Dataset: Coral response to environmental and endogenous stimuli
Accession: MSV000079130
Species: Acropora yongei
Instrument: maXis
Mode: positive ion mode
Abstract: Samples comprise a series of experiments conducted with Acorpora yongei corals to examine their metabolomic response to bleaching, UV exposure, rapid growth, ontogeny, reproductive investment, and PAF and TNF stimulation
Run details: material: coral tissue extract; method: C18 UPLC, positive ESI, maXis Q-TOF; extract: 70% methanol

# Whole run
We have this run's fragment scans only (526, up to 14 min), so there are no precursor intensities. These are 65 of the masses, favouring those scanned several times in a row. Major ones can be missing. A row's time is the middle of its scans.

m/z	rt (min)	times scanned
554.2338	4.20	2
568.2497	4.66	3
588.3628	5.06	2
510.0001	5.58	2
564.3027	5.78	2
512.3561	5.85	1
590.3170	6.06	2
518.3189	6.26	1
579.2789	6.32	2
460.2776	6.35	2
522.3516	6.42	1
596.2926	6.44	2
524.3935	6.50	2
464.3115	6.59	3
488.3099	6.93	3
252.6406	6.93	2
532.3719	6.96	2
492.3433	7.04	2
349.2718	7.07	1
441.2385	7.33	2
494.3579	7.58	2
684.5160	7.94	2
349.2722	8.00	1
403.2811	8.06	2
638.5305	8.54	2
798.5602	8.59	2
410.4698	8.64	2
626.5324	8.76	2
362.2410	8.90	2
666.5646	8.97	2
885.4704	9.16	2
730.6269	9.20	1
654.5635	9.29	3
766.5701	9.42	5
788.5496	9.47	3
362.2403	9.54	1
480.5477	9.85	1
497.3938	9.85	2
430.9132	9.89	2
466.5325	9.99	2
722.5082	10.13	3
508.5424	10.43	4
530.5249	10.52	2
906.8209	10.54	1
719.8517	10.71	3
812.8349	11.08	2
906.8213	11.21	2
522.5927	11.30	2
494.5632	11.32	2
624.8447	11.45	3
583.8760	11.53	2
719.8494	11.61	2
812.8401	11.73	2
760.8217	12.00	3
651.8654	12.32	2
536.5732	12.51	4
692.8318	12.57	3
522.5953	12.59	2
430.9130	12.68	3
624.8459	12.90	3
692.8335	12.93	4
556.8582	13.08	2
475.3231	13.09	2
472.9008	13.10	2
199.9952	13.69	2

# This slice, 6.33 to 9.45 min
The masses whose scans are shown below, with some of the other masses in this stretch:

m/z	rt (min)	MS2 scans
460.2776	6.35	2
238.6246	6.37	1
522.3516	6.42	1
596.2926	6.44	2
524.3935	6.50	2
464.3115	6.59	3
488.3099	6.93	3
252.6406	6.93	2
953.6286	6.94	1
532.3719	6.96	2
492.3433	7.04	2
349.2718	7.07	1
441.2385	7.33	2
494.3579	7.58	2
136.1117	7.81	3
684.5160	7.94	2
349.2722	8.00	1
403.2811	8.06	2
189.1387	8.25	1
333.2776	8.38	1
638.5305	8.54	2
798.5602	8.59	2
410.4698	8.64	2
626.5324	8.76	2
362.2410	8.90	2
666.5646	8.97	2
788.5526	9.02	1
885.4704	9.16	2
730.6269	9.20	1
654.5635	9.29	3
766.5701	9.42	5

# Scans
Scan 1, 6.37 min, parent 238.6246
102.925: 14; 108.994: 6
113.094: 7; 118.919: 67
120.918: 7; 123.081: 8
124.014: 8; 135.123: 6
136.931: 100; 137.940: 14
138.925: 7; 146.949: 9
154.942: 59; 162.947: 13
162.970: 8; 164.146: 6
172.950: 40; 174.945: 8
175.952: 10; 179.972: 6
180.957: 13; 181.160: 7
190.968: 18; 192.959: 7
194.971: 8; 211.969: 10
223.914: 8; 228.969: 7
Likely inorganic or metal-containing ion.

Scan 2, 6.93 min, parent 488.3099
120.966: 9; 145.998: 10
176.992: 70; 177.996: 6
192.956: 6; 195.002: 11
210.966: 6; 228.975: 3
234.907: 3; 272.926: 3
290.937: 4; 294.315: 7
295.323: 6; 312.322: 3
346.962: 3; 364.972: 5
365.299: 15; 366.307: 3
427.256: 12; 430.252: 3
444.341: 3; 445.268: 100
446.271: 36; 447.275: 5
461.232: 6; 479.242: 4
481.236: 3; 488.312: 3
A weak lead: LPE O-18:1, C23H48NO6P, [M+Na]+.
Annotated peaks: 145.998 = C2H6NNaO3P+; 176.992 = C3H7NaO5P+; 195.002 = C3H9NaO6P+; 294.315 = C20H40N+; 365.299 = C21H42NaO3+; 427.256 = C21H41NaO5P+ loss of C2H7NO; 445.268 = C21H43NaO6P+ loss of C2H5N; 488.312 = C23H48NNaO6P+ precursor

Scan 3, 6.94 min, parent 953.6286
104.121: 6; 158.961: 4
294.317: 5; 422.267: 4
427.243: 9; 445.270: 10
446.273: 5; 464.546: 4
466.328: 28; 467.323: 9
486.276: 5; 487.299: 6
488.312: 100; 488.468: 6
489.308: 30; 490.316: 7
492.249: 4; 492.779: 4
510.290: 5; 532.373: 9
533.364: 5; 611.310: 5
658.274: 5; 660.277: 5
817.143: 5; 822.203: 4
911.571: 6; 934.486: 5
Appears at about the same time as scan 2, and together they fit one molecule, C23H48NO6P, as [M+Na]+ there and [2M+Na]+ here. That would make the ion C46H96N2NaO12P2+.
Annotated peaks: 294.317 = C20H40N+; 488.468 = C29H62NO4+

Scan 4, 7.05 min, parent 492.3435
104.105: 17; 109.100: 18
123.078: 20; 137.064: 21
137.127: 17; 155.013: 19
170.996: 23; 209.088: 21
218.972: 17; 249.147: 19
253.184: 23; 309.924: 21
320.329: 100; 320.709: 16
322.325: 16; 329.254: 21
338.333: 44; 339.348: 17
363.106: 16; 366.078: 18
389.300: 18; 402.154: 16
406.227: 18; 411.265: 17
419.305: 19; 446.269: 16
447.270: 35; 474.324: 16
Ion formula probably C25H51NO6P+. A better scan would help confirm this.

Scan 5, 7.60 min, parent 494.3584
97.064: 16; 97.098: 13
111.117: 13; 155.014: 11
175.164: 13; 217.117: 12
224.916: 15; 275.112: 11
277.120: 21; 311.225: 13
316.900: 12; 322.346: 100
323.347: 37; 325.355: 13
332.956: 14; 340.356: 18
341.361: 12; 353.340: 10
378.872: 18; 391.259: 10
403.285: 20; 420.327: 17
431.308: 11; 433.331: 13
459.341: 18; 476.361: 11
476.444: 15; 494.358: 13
A weak lead: LPE O-20:1, C25H52NO6P, [M+H]+.

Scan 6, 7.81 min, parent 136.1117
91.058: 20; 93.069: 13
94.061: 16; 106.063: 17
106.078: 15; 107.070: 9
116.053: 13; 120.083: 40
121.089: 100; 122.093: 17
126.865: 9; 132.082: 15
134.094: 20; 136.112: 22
Ion formula C9H14N+; adduct and structure open.

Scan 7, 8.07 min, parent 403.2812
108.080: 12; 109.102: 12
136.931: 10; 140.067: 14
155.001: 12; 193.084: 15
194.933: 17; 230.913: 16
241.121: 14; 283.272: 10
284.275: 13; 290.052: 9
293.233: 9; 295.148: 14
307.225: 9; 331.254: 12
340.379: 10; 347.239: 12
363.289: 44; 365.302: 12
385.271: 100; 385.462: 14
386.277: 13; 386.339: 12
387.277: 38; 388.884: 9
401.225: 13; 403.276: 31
Ion formula probably C23H40NaO4+. A better scan would help confirm this. Much of the strong signal is not assigned to this ion.

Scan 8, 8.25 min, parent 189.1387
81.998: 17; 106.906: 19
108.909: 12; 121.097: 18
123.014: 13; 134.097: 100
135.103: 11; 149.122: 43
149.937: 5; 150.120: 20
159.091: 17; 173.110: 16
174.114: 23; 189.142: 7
Likely formula C12H16N2 ([M+H]+, ion C12H17N2+). A better scan would help confirm this.
Annotated peaks: 134.097 = C9H12N+ loss of C3H5N; 159.091 = C10H11N2+ loss of C2H6

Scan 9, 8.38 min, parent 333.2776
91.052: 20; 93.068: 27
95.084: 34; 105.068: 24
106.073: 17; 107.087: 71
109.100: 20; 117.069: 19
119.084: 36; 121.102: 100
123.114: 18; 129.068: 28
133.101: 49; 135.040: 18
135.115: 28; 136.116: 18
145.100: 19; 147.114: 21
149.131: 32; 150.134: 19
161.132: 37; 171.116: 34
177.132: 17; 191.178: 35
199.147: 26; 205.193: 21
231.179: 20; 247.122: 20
Ion formula probably C22H37O2+.
Annotated peaks: 93.068 = C7H9+; 95.084 = C7H11+; 105.068 = C8H9+; 107.087 = C8H11+; 109.100 = C8H13+; 117.069 = C9H9+; 119.084 = C9H11+; 121.102 = C9H13+; 129.068 = C10H9+; 133.101 = C10H13+; 135.115 = C10H15+; 145.100 = C11H13+; 149.131 = C11H17+; 161.132 = C12H17+; 171.116 = C13H15+; 191.178 = C14H23+; 205.193 = C15H25+

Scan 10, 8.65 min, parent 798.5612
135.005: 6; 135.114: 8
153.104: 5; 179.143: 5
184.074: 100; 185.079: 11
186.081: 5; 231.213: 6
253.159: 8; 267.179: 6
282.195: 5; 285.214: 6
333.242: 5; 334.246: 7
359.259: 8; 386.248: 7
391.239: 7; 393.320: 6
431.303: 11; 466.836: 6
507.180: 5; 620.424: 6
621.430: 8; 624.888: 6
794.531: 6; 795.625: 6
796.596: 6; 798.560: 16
Likely formula C44H80NO9P ([M+H]+, ion C44H81NO9P+). Class: Glycerophospholipids.
Annotated peaks: 179.143 = C12H19O+; 231.213 = C17H27+; 267.179 = C12H27O6+; 333.242 = C21H33O3+; 359.259 = C23H35O3+; 393.320 = C21H45O6+; 620.424 = C32H63NO8P+; 798.560 = C44H81NO9P+ precursor

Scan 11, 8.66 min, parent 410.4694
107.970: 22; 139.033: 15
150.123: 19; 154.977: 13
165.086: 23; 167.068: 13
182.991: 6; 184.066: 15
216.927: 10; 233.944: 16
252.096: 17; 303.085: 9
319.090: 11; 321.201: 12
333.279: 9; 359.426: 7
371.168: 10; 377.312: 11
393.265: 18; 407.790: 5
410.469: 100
Ion formula probably C28H60N+. A better scan would help confirm this. Much of the strong signal is not assigned to this ion.

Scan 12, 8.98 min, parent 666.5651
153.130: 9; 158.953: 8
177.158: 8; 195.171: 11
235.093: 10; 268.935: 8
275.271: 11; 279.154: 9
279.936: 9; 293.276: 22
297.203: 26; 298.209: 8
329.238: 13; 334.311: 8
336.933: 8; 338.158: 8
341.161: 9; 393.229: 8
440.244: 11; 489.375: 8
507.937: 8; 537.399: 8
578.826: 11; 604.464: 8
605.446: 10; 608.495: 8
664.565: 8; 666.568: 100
Ion formula probably C40H76NO6+.

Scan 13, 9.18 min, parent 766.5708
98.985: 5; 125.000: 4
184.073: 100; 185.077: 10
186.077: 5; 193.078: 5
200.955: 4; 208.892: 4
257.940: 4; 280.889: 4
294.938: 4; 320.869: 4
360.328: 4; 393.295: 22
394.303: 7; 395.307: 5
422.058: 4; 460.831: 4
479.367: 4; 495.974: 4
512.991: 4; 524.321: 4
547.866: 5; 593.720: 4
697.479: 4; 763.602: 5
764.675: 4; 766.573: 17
Ion formula probably C44H81NO7P+. Class: Glycerophospholipids.
Annotated peaks: 98.985 = H4O4P+; 184.073 = C5H15NO4P+; 394.303 = C20H45NO4P+; 479.367 = C29H52O3P+; 766.573 = C44H81NO7P+ precursor

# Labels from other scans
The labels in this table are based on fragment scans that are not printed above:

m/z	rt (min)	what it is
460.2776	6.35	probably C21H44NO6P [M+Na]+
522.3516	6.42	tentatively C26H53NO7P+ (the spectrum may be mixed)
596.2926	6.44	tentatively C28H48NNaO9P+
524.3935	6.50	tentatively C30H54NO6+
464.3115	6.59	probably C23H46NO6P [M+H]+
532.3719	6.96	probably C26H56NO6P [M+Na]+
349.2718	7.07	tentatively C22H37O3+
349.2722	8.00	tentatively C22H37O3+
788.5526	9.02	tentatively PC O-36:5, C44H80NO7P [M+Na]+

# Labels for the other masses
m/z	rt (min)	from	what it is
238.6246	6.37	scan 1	probably an inorganic or metal-containing ion
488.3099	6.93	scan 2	tentatively LPE O-18:1, C23H48NO6P [M+Na]+
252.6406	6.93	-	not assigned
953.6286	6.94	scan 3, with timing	probably [2M+Na]+ of the molecule that gives 488.3099 (tentatively LPE O-18:1)
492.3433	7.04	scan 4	tentatively C25H51NO6P+
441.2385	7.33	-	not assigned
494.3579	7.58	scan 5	tentatively LPE O-20:1, C25H52NO6P [M+H]+
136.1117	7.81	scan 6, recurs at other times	probably C9H14N+ (perhaps background, or a peak's tail)
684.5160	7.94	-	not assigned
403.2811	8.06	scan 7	tentatively C23H40NaO4+ (the spectrum may be mixed)
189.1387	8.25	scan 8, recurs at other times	probably C12H16N2 [M+H]+ (perhaps background, or a peak's tail)
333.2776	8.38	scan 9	tentatively C22H37O2+
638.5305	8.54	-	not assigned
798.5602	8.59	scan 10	probably C44H80NO9P [M+H]+
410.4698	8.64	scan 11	tentatively C28H60N+ (the spectrum may be mixed)
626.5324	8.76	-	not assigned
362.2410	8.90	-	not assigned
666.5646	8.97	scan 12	tentatively C40H76NO6+
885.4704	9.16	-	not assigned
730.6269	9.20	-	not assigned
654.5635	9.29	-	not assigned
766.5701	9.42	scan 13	tentatively C44H81NO7P+

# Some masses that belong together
- At 6.93 min, 2 masses probably come from one molecule, tentatively LPE O-18:1 (C23H48NO6P): 488.3099 [M+Na]+ and 953.6286 [2M+Na]+.